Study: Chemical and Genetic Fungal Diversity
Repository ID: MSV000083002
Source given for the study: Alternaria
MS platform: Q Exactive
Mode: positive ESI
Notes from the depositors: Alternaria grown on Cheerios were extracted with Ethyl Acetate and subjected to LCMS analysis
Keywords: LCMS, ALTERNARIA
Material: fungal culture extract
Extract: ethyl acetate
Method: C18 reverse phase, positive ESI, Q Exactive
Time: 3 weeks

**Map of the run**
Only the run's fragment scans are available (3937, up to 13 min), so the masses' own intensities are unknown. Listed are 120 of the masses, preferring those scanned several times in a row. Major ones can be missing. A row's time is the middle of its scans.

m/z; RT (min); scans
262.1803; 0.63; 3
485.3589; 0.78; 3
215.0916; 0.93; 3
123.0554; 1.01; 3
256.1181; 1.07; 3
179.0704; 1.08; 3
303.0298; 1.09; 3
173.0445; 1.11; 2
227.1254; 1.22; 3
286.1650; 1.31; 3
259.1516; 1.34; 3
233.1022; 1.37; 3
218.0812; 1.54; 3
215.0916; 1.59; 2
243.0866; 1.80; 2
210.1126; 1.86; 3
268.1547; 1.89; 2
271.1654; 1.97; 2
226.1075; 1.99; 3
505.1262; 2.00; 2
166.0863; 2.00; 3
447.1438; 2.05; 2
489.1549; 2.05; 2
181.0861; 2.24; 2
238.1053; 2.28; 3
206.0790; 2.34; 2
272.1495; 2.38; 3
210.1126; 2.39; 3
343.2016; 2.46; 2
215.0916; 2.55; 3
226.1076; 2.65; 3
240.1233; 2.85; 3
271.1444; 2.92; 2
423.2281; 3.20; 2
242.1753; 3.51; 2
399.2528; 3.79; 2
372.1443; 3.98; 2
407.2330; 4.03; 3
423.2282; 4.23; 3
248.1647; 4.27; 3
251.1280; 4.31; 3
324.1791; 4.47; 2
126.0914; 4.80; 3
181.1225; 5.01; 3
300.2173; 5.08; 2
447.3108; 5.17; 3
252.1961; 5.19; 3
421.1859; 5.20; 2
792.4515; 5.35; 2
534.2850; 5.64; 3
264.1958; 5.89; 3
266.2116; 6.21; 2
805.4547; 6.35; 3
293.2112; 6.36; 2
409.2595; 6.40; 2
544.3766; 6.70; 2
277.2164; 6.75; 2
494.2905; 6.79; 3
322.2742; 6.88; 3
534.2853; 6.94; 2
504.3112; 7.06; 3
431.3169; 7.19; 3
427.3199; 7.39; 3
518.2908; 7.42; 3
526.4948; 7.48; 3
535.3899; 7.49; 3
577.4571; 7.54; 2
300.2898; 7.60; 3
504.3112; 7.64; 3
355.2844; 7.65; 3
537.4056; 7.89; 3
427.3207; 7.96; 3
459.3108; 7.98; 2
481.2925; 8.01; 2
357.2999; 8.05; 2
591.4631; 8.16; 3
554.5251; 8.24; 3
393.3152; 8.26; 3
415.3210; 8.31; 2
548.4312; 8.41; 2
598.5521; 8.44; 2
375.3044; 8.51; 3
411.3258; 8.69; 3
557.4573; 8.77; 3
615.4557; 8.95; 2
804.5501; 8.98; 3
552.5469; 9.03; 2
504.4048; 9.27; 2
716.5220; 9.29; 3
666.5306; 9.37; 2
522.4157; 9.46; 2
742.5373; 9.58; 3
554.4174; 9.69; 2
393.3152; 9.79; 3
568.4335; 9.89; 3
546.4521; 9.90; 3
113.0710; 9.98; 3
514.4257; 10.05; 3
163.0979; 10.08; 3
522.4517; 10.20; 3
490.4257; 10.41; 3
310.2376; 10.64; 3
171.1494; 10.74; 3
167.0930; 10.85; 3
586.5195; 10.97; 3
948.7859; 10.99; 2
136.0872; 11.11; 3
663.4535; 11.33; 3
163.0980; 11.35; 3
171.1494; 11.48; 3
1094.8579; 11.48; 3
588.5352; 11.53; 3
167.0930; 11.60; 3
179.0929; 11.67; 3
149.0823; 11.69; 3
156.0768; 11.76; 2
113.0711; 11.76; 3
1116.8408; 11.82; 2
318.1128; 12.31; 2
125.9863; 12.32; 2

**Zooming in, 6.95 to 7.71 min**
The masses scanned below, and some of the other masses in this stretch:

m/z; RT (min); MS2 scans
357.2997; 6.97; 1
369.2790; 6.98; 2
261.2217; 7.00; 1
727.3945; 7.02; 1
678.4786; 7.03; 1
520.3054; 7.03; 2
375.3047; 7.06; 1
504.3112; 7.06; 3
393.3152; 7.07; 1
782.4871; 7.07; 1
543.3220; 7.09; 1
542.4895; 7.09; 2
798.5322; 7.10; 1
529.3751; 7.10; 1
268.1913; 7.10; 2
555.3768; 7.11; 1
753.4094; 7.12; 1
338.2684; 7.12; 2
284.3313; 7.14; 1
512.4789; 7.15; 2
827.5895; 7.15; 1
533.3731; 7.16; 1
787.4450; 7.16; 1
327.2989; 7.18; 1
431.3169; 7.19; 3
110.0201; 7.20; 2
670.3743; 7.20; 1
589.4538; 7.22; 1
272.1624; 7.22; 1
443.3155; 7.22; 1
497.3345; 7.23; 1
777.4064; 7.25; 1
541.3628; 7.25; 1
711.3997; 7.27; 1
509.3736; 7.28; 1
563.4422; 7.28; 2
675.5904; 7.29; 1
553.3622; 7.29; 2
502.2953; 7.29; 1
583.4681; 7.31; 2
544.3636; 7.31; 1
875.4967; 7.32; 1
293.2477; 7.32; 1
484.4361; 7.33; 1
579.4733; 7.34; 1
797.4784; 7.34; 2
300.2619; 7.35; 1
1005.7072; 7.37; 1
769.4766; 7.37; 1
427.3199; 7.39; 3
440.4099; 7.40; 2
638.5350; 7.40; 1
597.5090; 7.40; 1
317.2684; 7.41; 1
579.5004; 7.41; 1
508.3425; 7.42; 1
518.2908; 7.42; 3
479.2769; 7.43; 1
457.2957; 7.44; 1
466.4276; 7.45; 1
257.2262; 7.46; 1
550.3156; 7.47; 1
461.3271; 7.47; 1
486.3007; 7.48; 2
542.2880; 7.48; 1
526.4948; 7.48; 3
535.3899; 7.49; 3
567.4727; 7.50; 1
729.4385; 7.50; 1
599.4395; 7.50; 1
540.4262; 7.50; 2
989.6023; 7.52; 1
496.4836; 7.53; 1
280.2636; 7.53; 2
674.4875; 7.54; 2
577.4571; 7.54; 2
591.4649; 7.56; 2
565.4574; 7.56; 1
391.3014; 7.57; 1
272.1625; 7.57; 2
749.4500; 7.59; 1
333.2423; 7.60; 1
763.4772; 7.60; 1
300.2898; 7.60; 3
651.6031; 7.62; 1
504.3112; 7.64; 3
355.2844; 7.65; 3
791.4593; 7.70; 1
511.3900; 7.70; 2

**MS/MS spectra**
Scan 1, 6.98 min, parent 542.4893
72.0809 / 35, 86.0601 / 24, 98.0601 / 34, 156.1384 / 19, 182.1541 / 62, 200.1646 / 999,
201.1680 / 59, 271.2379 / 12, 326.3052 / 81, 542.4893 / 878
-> Tentative composition C31H64N3O4+.
Annotated peaks: 542.4893: C31H64N3O4+ (precursor); 326.3052: C20H40NO2+; 200.1646: C11H22NO2+; 182.1541: C11H20NO+

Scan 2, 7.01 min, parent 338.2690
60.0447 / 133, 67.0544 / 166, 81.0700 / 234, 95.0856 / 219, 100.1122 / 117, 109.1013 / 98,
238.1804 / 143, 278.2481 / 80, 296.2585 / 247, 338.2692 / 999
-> The ion is C20H36NO3+.
Annotated peaks: 338.2692: C20H36NO3+ (precursor); 296.2585: C18H34NO2+ loss of C2H2O; 278.2481: C18H32NO+ loss of C2H4O2; 238.1804: C14H24NO2+; 109.1013: C8H13+; 100.1122: C6H14N+; 95.0856: C7H11+; 81.0700: C6H9+; 67.0544: C5H7+; 60.0447: C2H6NO+

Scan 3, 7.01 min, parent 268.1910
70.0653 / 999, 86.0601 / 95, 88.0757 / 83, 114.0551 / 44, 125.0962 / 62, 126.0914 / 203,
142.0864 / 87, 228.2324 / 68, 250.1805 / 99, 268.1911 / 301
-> The ion is C15H26NO3+.
Annotated peaks: 268.1911: C15H26NO3+ (precursor); 250.1805: C15H24NO2+ loss of H2O; 142.0864: C7H12NO2+; 126.0914: C7H12NO+; 125.0962: C8H13O+; 114.0551: C5H8NO2+; 88.0757: C4H10NO+; 86.0601: C4H8NO+; 70.0653: C4H8N+
Chance of each structure for C15H25NO3 [M+H]+: 1-(2-hydroxypyrrolidin-1-yl)-2-methyldec-8-ene-1,3-dione, CC=CCCCCC(=O)C(C)C(=O)N1CCCC1O, p=0.08; CC=CC(O)CCCC1OC2CCCN2C(=O)C1C, p=0.04; something else, p=0.88

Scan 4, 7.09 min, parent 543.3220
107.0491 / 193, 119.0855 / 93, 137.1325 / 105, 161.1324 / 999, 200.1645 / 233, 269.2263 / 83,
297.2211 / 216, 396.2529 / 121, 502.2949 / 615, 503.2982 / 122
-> Formula candidates: C34H43N2O4+ 0.58. The first would be C34H42N2O4 as [M+H]+. If C34H43N2O4+: assigned product ions: 502.2949 C32H40NO4+, 396.2529 C25H34NO3+, 297.2211 C21H29O+, 269.2263 C20H29+, 200.1645 C11H22NO2+, 161.1324 C12H17+, 137.1325 C10H17+, 119.0855 C9H11+, 107.0491 C7H7O+.

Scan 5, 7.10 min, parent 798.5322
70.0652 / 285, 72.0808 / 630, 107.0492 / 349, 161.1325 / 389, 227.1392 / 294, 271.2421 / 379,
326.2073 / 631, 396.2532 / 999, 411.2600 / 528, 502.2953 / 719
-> Low-mass fragments fit 161.1325 C12H17+, 107.0492 C7H7O+, 72.0808 C4H10N+, 70.0652 C4H8N+. Commonly read as 70.0652 (proline immonium), though other structures fit.

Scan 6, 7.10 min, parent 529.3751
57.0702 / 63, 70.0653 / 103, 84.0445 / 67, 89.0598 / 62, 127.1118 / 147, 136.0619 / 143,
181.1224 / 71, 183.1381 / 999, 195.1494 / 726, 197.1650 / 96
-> Formula candidates: C30H49N4O4+ 0.23. Low-mass fragments fit 136.0619 C5H6N5+, 127.1118 C8H15O+, 89.0598 C4H9O2+, 84.0445 C4H6NO+, 70.0653 C4H8N+, 57.0702 C4H9+.

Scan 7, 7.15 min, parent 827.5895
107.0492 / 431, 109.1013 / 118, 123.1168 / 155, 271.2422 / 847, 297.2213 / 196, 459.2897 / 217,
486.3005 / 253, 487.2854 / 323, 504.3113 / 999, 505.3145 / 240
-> Low-mass fragments fit 123.1168 C9H15+, 109.1013 C8H13+, 107.0492 C7H7O+.

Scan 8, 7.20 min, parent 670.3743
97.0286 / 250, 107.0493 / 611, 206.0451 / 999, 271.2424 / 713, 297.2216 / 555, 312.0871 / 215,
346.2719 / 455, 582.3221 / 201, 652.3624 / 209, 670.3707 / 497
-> Formula candidates: C41H52NO7+ 0.74. The first would be C41H51NO7 as [M+H]+. If C41H52NO7+: fragments: 652.3624 C41H50NO6+, 582.3221 C37H44NO5+, 312.0871 C17H14NO5+, 297.2216 C21H29O+, 271.2424 C20H31+, 206.0451 C10H8NO4+, 107.0493 C7H7O+, 97.0286 C5H5O2+. Precursor loses H2O to 652.3624.

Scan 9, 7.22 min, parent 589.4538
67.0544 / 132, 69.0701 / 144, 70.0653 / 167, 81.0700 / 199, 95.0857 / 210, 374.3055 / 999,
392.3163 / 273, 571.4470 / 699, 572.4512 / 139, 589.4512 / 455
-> Low-mass fragments fit 95.0857 C7H11+, 81.0700 C6H9+, 70.0653 C4H8N+, 69.0701 C5H9+, 67.0544 C5H7+. Commonly read as 70.0653 (proline immonium), though other structures fit.

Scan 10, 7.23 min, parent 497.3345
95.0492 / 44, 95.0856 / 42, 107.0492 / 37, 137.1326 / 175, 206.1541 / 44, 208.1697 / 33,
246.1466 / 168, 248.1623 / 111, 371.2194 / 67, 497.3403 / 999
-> Low-mass fragments fit 137.1326 C10H17+, 107.0492 C7H7O+, 95.0856 C7H11+, 95.0492 C6H7O+.

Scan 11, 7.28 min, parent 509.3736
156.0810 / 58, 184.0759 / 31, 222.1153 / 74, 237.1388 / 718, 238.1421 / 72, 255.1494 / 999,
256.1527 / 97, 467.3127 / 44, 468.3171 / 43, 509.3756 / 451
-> Formula candidates: C32H49N2O3+ 0.39. Low-mass fragments fit 156.0810 C11H10N+.

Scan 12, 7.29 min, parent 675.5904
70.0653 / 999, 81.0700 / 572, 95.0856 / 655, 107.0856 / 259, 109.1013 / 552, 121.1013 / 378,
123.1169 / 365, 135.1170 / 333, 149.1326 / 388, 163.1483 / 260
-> Low-mass fragments fit 163.1483 C12H19+, 149.1326 C11H17+, 135.1170 C10H15+, 123.1169 C9H15+, 121.1013 C9H13+, 109.1013 C8H13+, 107.0856 C8H11+, 95.0856 C7H11+, 81.0700 C6H9+, 70.0653 C4H8N+. Commonly read as 70.0653 (proline immonium), though other structures fit.

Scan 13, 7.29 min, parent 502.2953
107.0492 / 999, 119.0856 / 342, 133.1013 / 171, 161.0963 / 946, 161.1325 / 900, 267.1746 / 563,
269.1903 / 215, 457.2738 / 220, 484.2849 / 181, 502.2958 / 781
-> The ion is C32H40NO4+. May be an in-source fragment.
Annotated peaks: 502.2958: C32H40NO4+ (precursor); 484.2849: C32H38NO3+ loss of H2O; 457.2738: C31H37O3+ loss of CH3NO; 269.1903: C19H25O+; 267.1746: C19H23O+; 161.1325: C12H17+; 161.0963: C11H13O+; 133.1013: C10H13+; 119.0856: C9H11+; 107.0492: C7H7O+

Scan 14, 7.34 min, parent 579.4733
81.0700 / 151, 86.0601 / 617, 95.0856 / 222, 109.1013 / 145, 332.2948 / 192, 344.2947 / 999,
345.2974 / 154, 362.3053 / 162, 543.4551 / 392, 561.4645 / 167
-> Tentative composition C34H63N2O5+.
Annotated peaks: 561.4645: C34H61N2O4+ loss of H2O; 362.3053: C23H40NO2+; 344.2947: C23H38NO+; 332.2948: C22H38NO+; 109.1013: C8H13+; 95.0856: C7H11+; 86.0601: C4H8NO+; 81.0700: C6H9+

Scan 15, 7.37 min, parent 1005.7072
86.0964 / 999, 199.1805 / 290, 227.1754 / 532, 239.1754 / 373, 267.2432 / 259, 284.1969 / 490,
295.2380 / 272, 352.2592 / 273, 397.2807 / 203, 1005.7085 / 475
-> Low-mass fragments fit 86.0964 C5H12N+. Commonly read as 86.0964 (leucine or isoleucine immonium), though other structures fit.

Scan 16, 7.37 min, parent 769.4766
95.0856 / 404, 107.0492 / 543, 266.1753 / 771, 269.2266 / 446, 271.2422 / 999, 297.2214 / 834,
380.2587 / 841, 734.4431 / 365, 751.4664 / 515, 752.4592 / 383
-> Precursor loses H2O to 751.4664. Low-mass fragments fit 107.0492 C7H7O+, 95.0856 C7H11+.

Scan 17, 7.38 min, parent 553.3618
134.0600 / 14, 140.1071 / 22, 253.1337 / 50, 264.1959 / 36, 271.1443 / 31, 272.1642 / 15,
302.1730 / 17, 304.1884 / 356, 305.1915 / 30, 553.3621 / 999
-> Formula candidates: C26H54N2O8P+ 0.27. Low-mass fragments fit 140.1071 C8H14NO+.

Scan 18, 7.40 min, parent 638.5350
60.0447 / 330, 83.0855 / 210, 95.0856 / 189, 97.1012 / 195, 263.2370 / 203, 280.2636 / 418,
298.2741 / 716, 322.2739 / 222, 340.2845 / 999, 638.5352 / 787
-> Tentative composition C38H72NO6+. Another ion of the same compound would help confirm this.
Annotated peaks: 638.5352: C38H72NO6+ (precursor); 340.2845: C20H38NO3+; 322.2739: C20H36NO2+; 298.2741: C18H36NO2+; 280.2636: C18H34NO+; 263.2370: C18H31O+; 97.1012: C7H13+; 95.0856: C7H11+; 83.0855: C6H11+; 60.0447: C2H6NO+

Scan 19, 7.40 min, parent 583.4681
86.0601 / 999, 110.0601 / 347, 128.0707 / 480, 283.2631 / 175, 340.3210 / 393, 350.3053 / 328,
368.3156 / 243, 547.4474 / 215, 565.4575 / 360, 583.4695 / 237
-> Tentative composition C33H63N2O6+.
Annotated peaks: 583.4695: C33H63N2O6+ (precursor); 565.4575: C33H61N2O5+ loss of H2O; 547.4474: C33H59N2O4+ loss of 2 H2O; 368.3156: C22H42NO3+; 350.3053: C22H40NO2+; 340.3210: C21H42NO2+; 283.2631: C18H35O2+; 128.0707: C6H10NO2+; 110.0601: C6H8NO+; 86.0601: C4H8NO+

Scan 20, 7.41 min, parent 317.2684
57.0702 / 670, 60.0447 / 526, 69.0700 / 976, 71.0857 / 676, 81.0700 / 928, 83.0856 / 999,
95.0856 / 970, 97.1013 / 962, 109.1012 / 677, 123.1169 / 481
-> Likely 9,10-Dihydroxystearic acid, CCCCCCCCC(O)C(O)CCCCCCCC(=O)O or a close isomer (C18H36O4, [M+H]+).
Annotated peaks: 123.1169: C9H15+; 109.1012: C8H13+; 97.1013: C7H13+; 95.0856: C7H11+; 83.0856: C6H11+; 81.0700: C6H9+; 71.0857: C5H11+; 69.0700: C5H9+; 57.0702: C4H9+

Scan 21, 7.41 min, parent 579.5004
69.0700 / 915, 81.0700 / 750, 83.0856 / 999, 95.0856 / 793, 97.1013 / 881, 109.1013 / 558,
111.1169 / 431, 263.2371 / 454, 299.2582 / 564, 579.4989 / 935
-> Tentative composition C36H67O5+. Another ion of the same compound would help confirm this.
Annotated peaks: 579.4989: C36H67O5+ (precursor); 299.2582: C18H35O3+; 263.2371: C18H31O+; 111.1169: C8H15+; 109.1013: C8H13+; 97.1013: C7H13+; 95.0856: C7H11+; 83.0856: C6H11+; 81.0700: C6H9+; 69.0700: C5H9+

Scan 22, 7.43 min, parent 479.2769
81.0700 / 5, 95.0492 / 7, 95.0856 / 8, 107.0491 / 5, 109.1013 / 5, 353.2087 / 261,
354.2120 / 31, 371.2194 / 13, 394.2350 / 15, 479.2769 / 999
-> Likely formula C28H40O5 ([M+Na]+, ion C28H40NaO5+).
Annotated peaks: 479.2769: C28H40NaO5+ (precursor); 371.2194: C21H32NaO4+; 353.2087: C21H30NaO3+

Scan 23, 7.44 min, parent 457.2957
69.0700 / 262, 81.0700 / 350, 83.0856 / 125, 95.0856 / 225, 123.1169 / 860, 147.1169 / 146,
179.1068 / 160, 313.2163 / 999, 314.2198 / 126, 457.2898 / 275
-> Comes out with scan 22, and the two masses fit one molecule, C28H40O5, as [M+Na]+ there and [M+H]+ here. The ion is then C28H41O5+.
Annotated peaks: 457.2898: C28H41O5+ (precursor); 313.2163: C21H29O2+; 179.1068: C11H15O2+; 147.1169: C11H15+; 123.1169: C9H15+; 95.0856: C7H11+; 83.0856: C6H11+; 81.0700: C6H9+; 69.0700: C5H9+

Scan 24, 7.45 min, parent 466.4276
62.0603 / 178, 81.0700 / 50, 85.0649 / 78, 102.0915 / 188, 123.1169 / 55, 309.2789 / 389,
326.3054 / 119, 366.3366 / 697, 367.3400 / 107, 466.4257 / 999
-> Likely formula C29H55NO3 ([M+H]+, ion C29H56NO3+).
Annotated peaks: 466.4257: C29H56NO3+ (precursor); 366.3366: C23H44NO2+; 326.3054: C20H40NO2+; 309.2789: C20H37O2+; 123.1169: C9H15+; 102.0915: C5H12NO+; 85.0649: C5H9O+; 81.0700: C6H9+; 62.0603: C2H8NO+
Chance of each structure for C29H55NO3 [M+H]+: CCCCCCCCC=CCCCCCCCC(=O)OCCN1C(C)(C)CC(O)CC1(C)C (in silico), p=0.18; something else, p=0.82

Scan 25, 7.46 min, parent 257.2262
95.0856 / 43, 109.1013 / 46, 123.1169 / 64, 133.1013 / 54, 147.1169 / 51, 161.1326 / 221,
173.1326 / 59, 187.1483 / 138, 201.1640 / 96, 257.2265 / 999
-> The ion is C19H29+.
Annotated peaks: 257.2265: C19H29+ (precursor); 201.1640: C15H21+ loss of C4H8; 187.1483: C14H19+ loss of C5H10; 173.1326: C13H17+ loss of C6H12; 161.1326: C12H17+ loss of C7H12; 147.1169: C11H15+; 133.1013: C10H13+; 123.1169: C9H15+; 109.1013: C8H13+; 95.0856: C7H11+

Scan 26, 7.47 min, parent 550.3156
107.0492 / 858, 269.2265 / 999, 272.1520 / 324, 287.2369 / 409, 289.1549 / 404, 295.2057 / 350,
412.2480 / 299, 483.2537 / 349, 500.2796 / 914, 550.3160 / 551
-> Formula candidates: C33H44NO6+ 0.18. Low-mass fragments fit 107.0492 C7H7O+.

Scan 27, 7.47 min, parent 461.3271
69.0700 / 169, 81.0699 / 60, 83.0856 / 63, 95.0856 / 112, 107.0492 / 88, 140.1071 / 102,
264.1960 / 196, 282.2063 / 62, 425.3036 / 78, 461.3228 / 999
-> Low-mass fragments fit 140.1071 C8H14NO+, 107.0492 C7H7O+, 95.0856 C7H11+, 83.0856 C6H11+, 81.0699 C6H9+, 69.0700 C5H9+.

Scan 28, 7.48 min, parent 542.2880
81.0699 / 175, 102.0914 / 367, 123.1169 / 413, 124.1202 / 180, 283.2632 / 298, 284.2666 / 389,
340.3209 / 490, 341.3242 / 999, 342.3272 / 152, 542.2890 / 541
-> The ion is C32H41NNaO5+. Another ion of the same compound would help confirm this.

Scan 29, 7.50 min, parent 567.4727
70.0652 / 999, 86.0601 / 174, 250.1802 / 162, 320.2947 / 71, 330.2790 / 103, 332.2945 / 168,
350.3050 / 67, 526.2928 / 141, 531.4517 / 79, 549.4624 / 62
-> Tentative composition C33H63N2O5+.
Annotated peaks: 549.4624: C33H61N2O4+ loss of H2O; 531.4517: C33H59N2O3+ loss of 2 H2O; 350.3050: C22H40NO2+; 332.2945: C22H38NO+; 320.2947: C21H38NO+; 250.1802: C15H24NO2+; 86.0601: C4H8NO+; 70.0652: C4H8N+

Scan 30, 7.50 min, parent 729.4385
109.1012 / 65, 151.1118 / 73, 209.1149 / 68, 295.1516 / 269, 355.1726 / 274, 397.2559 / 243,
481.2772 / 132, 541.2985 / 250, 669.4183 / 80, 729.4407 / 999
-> Precursor loses C2H4O2 to 669.4183. Low-mass fragments fit 151.1118 C10H15O+, 109.1012 C8H13+.

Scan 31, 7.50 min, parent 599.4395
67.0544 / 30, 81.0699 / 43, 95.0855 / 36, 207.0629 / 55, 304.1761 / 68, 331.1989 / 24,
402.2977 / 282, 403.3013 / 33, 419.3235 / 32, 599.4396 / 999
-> Tentative composition C34H60N2NaO5+.
Annotated peaks: 599.4396: C34H60N2NaO5+ (precursor); 419.3235: C23H44N2NaO3+; 402.2977: C23H41NNaO3+; 331.1989: C17H28N2NaO3+; 304.1761: C15H25N2NaO3+•; 207.0629: C9H12NaO4+; 95.0855: C7H11+; 81.0699: C6H9+; 67.0544: C5H7+

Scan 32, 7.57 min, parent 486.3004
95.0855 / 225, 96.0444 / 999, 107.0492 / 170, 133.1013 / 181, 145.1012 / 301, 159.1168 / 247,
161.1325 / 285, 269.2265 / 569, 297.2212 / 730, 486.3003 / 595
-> The ion is C32H40NO3+. Another ion of the same compound would help confirm this.
Annotated peaks: 486.3003: C32H40NO3+ (precursor); 297.2212: C21H29O+; 269.2265: C20H29+; 161.1325: C12H17+; 159.1168: C12H15+; 145.1012: C11H13+; 133.1013: C10H13+; 107.0492: C7H7O+; 96.0444: C5H6NO+; 95.0855: C7H11+

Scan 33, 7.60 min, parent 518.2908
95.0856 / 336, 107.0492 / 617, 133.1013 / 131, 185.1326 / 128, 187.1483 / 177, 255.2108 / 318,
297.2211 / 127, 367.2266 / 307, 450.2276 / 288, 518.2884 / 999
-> [M+H]+ of C32H39NO5; a weak lead is C=CC1(C)C=C(C)C2C3C(Oc4ccc(cc4)CC4(O)NC(=O)C5(OC45)C(=O)C31)C1C(C)CC(C)CC21C or something close to it.
Annotated peaks: 518.2884: C32H40NO5+ (precursor); 450.2276: C27H32NO5+ loss of C5H8; 367.2266: C24H31O3+; 297.2211: C21H29O+; 255.2108: C19H27+; 187.1483: C14H19+; 185.1326: C14H17+; 133.1013: C10H13+; 107.0492: C7H7O+; 95.0856: C7H11+
Chance of each structure for C32H39NO5 [M+H]+: C=CC1(C)C=C(C)C2C3C(Oc4ccc(cc4)CC4(O)NC(=O)C5(OC45)C(=O)C31)C1C(C)CC(C)CC21C, p=0.26; Pyrrospirone G, CC1=CC2(C)C(=O)CC34CC(O)(Cc5ccc(cc5)OC5C(C2C3=O)C1C1(C)CC(C)CC(C)C51)NC4=O, p=0.03; something else, p=0.71

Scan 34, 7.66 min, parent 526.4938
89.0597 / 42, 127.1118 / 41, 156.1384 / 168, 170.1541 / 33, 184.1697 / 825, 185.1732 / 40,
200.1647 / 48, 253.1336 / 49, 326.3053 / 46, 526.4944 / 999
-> Formula only (level 4): C31H63N3O3, [M+H]+.
Annotated peaks: 526.4944: C31H64N3O3+ (precursor); 326.3053: C20H40NO2+; 200.1647: C11H22NO2+; 184.1697: C11H22NO+; 156.1384: C9H18NO+; 127.1118: C8H15O+

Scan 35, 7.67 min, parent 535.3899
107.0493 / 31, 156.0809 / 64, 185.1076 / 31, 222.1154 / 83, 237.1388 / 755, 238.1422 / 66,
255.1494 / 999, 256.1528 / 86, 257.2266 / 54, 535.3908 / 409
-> Formula candidates: C34H51N2O3+ 0.50. If C34H51N2O3+: fragment formulas: 257.2266 C19H29+, 255.1494 C16H19N2O+, 237.1388 C16H17N2+, 156.0809 C11H10N+.

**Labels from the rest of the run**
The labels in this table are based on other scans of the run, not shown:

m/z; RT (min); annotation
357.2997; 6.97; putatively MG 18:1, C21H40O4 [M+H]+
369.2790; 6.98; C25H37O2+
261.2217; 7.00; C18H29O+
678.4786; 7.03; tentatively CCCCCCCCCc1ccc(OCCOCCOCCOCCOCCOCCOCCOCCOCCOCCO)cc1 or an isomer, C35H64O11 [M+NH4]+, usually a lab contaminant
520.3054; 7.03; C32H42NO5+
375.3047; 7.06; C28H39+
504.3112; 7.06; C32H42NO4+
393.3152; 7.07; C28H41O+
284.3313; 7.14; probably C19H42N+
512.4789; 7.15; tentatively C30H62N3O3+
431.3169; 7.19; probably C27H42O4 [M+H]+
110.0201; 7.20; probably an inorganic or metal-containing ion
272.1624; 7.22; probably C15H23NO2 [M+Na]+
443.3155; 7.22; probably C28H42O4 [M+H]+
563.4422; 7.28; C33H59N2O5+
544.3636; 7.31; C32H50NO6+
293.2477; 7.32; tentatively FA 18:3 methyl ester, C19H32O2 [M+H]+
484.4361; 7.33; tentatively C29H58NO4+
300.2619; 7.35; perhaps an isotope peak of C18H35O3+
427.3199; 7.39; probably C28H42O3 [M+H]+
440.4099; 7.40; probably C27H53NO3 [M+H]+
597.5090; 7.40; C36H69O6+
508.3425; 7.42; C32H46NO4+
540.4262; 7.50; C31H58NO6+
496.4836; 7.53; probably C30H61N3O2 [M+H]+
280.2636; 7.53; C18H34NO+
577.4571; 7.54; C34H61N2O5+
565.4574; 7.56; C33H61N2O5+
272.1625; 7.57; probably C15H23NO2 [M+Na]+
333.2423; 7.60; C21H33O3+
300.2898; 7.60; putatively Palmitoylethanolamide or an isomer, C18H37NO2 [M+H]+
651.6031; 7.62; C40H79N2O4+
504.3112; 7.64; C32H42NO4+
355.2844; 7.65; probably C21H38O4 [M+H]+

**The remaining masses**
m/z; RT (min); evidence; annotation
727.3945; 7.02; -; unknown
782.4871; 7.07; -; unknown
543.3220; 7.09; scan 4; unknown
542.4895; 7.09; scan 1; tentatively C31H64N3O4+
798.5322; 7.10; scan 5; unknown
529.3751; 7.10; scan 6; unknown
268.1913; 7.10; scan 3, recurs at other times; C15H26NO3+ (perhaps background, or a peak's tail)
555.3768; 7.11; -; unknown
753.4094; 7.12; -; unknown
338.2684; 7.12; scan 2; C20H36NO3+
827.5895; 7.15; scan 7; unknown
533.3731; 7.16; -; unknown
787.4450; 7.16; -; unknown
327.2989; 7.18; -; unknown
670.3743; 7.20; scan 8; unknown
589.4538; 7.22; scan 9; unknown
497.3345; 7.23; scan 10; unknown
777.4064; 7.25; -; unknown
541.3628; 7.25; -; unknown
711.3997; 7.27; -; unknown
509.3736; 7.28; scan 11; unknown
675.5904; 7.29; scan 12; unknown
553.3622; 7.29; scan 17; unknown
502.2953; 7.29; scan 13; C32H40NO4+
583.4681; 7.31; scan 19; tentatively C33H63N2O6+
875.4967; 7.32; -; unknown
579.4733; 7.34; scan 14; tentatively C34H63N2O5+
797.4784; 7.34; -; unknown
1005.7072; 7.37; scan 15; unknown
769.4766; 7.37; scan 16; unknown
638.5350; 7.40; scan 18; tentatively C38H72NO6+
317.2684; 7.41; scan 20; likely 9,10-Dihydroxystearic acid or an isomer, C18H36O4 [M+H]+
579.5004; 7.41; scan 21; tentatively C36H67O5+
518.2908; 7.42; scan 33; tentatively C=CC1(C)C=C(C)C2C3C(Oc4ccc(cc4)CC4(O)NC(=O)C5(OC45)C(=O)C31)C1C(C)CC(C)CC21C or an isomer, C32H39NO5 [M+H]+
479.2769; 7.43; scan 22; probably C28H40O5 [M+Na]+
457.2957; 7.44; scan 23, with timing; probably [M+H]+ of the molecule that gives 479.2769 (C28H40O5)
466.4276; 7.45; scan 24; probably C29H55NO3 [M+H]+
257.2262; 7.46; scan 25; C19H29+
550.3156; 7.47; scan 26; unknown
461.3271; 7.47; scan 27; unknown
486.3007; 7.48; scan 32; probably C32H40NO3+
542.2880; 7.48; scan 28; probably C32H41NNaO5+
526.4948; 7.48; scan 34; probably C31H63N3O3 [M+H]+
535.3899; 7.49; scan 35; unknown
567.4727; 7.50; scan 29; tentatively C33H63N2O5+
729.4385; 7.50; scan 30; unknown
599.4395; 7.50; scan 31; tentatively C34H60N2NaO5+
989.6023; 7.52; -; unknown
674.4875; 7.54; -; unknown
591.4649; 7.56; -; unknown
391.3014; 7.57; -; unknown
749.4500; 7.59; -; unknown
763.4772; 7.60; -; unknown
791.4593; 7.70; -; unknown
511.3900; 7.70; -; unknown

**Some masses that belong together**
- At 7.43 min, 2 masses probably come from one molecule, C28H40O5: 479.2769 [M+Na]+ and 457.2957 [M+H]+.